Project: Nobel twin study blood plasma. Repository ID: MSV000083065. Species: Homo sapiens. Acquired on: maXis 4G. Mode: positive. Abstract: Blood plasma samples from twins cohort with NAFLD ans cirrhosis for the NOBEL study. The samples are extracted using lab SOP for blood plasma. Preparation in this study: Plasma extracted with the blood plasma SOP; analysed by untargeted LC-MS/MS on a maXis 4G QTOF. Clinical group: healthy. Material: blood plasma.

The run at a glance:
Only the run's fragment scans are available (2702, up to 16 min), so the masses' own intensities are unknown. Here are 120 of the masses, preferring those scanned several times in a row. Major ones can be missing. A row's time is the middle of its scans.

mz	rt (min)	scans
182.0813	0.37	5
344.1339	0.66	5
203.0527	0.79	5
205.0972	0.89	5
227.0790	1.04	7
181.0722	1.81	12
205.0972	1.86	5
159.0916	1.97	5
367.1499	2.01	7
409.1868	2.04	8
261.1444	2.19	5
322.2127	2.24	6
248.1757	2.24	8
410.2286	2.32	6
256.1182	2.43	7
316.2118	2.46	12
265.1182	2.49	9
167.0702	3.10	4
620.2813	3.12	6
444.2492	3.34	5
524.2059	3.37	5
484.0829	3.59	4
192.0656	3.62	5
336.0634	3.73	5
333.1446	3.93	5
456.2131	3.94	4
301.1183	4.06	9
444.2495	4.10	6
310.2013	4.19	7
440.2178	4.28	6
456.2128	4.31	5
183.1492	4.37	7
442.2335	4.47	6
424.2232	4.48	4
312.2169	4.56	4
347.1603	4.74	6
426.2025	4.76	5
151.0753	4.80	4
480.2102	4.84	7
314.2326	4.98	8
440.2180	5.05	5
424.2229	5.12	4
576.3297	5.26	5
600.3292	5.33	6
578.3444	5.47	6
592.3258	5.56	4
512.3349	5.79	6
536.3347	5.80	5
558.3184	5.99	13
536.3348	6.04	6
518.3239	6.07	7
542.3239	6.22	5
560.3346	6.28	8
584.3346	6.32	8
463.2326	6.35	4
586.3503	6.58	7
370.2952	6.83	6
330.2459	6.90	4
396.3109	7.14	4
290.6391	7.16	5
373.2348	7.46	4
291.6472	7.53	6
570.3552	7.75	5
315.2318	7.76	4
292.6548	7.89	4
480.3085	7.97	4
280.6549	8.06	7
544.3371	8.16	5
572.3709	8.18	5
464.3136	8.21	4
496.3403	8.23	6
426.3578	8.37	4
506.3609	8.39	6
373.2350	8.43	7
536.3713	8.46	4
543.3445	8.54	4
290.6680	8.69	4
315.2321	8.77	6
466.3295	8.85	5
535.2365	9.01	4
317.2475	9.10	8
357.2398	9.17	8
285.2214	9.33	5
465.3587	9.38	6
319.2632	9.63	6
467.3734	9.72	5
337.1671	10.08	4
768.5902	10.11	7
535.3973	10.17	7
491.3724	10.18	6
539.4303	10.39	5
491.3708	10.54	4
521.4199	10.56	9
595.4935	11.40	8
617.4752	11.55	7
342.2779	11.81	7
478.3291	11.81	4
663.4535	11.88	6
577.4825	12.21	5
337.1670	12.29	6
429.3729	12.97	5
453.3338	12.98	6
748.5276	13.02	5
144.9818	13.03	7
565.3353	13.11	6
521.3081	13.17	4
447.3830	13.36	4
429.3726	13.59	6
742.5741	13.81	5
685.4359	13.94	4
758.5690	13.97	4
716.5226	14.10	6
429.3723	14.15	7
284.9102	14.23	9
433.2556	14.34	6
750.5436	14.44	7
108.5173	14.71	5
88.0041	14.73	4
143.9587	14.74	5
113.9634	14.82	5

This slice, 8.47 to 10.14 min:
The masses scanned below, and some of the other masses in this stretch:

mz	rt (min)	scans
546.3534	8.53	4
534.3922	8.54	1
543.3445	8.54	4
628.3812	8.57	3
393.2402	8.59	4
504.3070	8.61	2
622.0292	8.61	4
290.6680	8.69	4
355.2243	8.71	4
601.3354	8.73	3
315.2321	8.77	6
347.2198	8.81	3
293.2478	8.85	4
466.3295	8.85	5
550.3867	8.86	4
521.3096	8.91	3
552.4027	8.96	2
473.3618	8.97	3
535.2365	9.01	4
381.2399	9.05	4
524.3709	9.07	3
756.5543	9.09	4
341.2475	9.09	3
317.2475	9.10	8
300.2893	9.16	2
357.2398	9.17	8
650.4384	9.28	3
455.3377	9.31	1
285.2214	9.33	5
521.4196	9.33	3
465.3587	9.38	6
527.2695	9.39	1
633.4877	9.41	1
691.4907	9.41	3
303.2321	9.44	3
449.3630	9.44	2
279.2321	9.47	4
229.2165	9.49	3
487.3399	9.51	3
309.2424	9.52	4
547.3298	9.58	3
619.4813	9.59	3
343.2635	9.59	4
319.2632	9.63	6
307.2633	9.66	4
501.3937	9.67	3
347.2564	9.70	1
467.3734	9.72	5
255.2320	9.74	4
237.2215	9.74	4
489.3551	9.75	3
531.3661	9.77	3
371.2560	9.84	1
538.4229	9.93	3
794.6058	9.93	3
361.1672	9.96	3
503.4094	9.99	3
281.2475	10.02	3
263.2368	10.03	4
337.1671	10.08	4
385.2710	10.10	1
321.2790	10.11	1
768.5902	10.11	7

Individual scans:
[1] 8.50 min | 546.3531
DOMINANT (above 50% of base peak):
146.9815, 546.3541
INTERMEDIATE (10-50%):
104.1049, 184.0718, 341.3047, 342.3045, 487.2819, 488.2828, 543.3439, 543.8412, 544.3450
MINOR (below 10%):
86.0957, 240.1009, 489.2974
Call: A weak lead: LPC 18:0 or its isomer PC O-18:0, C26H54NO7P, [M+Na]+. This scan alone may not settle the call.
Annotated peaks: m/z 86.0957 C5H12N+; m/z 146.9815 C2H5NaO4P+; m/z 341.3047 C21H41O3+; m/z 546.3541 C26H54NNaO7P+ (precursor)

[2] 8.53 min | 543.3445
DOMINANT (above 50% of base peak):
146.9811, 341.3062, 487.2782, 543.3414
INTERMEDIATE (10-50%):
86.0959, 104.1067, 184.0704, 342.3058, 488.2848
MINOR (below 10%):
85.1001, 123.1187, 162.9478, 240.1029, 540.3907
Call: Low-mass fragments fit 104.1067 C5H14NO+, 86.0959 C5H12N+.

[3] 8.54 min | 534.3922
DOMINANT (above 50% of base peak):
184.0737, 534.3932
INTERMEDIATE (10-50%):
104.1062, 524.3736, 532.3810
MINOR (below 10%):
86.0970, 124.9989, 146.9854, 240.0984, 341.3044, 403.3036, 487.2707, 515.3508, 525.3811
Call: A weak lead: LPC O-20:2, C28H56NO6P, [M+H]+.
Annotated peaks: m/z 86.0970 C5H12N+; m/z 104.1062 C5H14NO+; m/z 124.9989 C2H6O4P+; m/z 184.0737 C5H15NO4P+; m/z 341.3044 C21H41O3+; m/z 534.3932 C28H57NO6P+ (precursor)

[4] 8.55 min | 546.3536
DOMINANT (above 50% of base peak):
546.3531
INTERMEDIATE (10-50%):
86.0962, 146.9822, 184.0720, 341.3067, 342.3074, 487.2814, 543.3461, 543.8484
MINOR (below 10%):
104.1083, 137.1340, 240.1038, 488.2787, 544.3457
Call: Probably LPC 18:0, C26H54NO7P, as [M+Na]+.
Annotated peaks: m/z 86.0962 C5H12N+; m/z 146.9822 C2H5NaO4P+; m/z 341.3067 C24H39N+•; m/z 546.3531 C26H54NNaO7P+ (precursor)

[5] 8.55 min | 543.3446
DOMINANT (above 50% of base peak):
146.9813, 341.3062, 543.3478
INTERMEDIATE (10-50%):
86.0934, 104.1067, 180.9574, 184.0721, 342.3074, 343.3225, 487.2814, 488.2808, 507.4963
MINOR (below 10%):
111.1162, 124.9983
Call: Losses from the precursor: C4H8 to 487.2814. Low-mass fragments fit 111.1162 C8H15+, 104.1067 C5H14NO+.

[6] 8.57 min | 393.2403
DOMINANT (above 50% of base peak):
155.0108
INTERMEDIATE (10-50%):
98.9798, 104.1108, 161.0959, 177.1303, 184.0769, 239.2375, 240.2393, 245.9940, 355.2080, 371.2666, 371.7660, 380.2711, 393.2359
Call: Tentative composition C19H38O6P+. This scan alone may not settle the call.

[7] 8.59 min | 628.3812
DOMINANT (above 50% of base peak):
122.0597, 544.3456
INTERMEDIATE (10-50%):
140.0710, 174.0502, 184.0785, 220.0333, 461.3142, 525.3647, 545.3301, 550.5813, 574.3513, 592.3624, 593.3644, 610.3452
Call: Tentative composition C29H59NO11P+. This ion alone may not settle the call.

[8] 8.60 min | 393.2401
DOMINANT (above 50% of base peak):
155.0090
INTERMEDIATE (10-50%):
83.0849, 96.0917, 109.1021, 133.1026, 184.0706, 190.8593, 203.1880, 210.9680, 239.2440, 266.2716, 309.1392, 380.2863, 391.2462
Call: Tentative composition C19H38O6P+. This scan alone may not settle the call. Much of the strong signal is not assigned to this ion.

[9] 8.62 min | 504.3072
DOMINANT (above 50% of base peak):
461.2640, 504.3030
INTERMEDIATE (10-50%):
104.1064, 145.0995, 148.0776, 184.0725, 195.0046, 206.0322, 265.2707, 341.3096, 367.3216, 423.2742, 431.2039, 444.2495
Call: Ion formula C23H48NNaO7P+; adduct and structure open. This scan alone may not settle the call.

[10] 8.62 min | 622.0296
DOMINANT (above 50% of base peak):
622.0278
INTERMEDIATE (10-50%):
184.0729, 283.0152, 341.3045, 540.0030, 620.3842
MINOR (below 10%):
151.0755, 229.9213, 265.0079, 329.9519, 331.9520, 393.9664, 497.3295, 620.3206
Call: Unassigned.

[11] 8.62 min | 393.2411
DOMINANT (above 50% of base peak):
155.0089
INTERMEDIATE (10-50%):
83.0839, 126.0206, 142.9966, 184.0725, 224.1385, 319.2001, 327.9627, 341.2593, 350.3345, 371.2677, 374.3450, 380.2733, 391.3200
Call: Tentative composition C19H38O6P+. This scan alone may not settle the call. Much of the strong signal is not assigned to this ion.

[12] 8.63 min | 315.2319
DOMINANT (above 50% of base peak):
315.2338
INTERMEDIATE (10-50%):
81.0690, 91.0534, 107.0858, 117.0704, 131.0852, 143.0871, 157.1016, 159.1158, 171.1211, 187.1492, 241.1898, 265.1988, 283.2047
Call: Losses from the precursor: CH4O to 283.2047. Low-mass fragments fit 131.0852 C10H11+.

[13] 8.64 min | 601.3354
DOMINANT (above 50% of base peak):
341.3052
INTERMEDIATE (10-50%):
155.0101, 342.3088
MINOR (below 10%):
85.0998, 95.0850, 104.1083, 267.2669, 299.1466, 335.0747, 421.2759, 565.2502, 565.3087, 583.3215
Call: A weak lead: LPI 18:0, C27H53O12P, [M+H]+.
Annotated peaks: m/z 95.0850 C7H11+; m/z 155.0101 C3H8O5P+; m/z 267.2669 C18H35O+; m/z 341.3052 C21H41O3+; m/z 583.3215 C27H52O11P+ (H2O lost)

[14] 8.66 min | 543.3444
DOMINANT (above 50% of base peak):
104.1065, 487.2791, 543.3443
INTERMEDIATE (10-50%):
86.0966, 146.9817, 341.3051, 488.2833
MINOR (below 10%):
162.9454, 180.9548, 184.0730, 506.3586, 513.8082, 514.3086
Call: Low-mass fragments fit 104.1065 C5H14NO+, 86.0966 C5H12N+.

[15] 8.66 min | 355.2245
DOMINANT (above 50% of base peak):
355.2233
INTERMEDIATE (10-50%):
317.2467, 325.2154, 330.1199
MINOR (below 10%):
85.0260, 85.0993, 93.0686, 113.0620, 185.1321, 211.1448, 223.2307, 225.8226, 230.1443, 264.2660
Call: Unknown.

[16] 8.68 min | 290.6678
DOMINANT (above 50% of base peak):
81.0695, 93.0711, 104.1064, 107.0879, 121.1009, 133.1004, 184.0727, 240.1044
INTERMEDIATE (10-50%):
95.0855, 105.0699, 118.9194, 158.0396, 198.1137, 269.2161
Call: Low-mass fragments fit 81.0695 C6H9+.

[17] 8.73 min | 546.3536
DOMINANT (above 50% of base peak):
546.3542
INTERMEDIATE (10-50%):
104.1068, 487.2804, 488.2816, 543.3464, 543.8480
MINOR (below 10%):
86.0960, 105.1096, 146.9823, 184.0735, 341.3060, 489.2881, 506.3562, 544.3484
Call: A weak lead: LPC 18:0, C26H54NO7P, [M+Na]+.

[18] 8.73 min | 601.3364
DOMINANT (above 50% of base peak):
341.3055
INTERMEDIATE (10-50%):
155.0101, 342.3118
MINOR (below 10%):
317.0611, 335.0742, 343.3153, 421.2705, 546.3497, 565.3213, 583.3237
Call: Ion formula C27H54O12P+; adduct and structure open.

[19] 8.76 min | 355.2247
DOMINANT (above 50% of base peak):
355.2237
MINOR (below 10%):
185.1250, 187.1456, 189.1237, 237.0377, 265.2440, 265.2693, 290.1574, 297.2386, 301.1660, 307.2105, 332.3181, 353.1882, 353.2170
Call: Tentative composition C21H32NaO3+. This scan alone may not settle the call.

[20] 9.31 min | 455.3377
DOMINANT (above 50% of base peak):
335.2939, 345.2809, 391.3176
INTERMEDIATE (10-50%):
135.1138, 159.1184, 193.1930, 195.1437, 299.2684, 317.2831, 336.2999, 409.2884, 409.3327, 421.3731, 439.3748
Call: Losses from the precursor: CH2O2 to 409.3327.

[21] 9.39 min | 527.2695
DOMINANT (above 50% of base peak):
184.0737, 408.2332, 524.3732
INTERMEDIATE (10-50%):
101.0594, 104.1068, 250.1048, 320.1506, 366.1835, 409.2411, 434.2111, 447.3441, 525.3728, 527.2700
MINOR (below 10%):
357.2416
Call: Low-mass fragments fit 104.1068 C5H14NO+, 101.0594 C5H9O2+.

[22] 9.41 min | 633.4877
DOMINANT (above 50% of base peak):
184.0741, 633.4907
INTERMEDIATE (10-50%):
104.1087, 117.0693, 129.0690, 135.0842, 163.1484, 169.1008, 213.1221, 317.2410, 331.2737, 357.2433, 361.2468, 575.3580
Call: Low-mass fragments fit 169.1008 C13H13+, 117.0693 C9H9+.

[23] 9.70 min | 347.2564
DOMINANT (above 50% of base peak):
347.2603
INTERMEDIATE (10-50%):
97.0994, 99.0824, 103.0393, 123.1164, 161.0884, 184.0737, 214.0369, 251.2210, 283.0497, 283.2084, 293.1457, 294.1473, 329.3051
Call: Low-mass fragments fit 123.1164 C9H15+.

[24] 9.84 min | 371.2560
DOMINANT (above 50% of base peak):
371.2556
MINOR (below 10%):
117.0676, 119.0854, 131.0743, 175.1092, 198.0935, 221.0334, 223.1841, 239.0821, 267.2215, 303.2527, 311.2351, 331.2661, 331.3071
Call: Losses from the precursor: C2H4O2 to 311.2351. Low-mass fragments fit 119.0854 C9H11+.

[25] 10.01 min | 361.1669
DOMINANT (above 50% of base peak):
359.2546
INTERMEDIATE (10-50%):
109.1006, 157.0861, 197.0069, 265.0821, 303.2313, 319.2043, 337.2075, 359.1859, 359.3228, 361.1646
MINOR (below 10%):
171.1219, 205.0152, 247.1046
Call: Low-mass fragments fit 157.0861 C8H13O3+, 109.1006 C8H13+.

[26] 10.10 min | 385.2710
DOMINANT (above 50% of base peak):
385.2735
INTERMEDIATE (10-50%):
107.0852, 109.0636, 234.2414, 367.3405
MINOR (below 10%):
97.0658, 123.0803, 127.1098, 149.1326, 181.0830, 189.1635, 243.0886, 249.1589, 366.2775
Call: Low-mass fragments fit 123.0803 C8H11O+, 107.0852 C8H11+.

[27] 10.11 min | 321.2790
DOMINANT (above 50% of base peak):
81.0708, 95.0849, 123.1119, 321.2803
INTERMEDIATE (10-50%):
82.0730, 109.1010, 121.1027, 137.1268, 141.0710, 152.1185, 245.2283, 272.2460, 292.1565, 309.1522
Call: Low-mass fragments fit 109.1010 C8H13+, 95.0849 C7H11+.

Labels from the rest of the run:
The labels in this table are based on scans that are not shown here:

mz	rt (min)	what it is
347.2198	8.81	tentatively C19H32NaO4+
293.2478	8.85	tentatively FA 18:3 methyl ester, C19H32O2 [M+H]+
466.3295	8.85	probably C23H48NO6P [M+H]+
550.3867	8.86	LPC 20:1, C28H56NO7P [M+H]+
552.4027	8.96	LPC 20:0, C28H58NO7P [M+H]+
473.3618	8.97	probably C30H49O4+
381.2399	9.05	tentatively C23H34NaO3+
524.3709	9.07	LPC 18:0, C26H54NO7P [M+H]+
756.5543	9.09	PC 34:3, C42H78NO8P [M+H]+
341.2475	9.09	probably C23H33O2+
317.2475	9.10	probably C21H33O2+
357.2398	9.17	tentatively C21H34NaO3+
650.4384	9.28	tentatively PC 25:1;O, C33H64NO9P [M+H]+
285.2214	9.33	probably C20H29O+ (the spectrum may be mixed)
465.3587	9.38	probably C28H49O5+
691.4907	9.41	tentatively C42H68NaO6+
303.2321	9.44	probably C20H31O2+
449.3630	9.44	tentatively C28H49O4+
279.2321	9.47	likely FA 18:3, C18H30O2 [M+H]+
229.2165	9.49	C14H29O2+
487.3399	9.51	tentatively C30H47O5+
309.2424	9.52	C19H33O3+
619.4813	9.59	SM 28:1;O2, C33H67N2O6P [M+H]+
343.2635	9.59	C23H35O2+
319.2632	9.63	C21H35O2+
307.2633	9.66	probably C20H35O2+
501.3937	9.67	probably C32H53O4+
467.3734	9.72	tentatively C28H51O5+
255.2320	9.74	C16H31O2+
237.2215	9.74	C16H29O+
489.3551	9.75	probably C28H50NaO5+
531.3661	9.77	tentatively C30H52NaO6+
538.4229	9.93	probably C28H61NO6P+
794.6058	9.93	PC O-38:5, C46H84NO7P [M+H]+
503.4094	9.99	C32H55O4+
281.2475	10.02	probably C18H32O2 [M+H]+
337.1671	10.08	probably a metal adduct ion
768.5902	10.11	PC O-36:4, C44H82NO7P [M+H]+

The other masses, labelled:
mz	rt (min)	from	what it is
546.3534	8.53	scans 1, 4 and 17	likely LPC 18:0, C26H54NO7P [M+Na]+
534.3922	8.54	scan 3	tentatively LPC O-20:2, C28H56NO6P [M+H]+
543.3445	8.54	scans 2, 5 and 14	no label
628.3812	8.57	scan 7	tentatively C29H59NO11P+
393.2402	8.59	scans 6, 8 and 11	tentatively C19H38O6P+
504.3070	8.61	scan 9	probably C23H48NNaO7P+
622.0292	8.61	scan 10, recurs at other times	no label (perhaps background, or a peak's tail)
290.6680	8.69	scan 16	no label
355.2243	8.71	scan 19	tentatively C21H32NaO3+
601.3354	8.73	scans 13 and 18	tentatively LPI 18:0, C27H53O12P [M+H]+
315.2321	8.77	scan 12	no label
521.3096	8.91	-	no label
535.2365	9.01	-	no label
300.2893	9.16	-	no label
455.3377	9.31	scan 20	no label
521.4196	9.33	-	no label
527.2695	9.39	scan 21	no label
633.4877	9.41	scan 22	no label
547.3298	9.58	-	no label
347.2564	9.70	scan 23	no label
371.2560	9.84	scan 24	no label
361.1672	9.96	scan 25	no label
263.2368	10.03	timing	probably [M+H-H2O]+ of the molecule that gives 281.2475 (C18H32O2)
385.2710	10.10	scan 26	no label
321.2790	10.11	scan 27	no label

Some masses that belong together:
- At 10.02 min, 2 masses probably come from one molecule, C18H32O2: 281.2475 [M+H]+ and 263.2368 [M+H-H2O]+.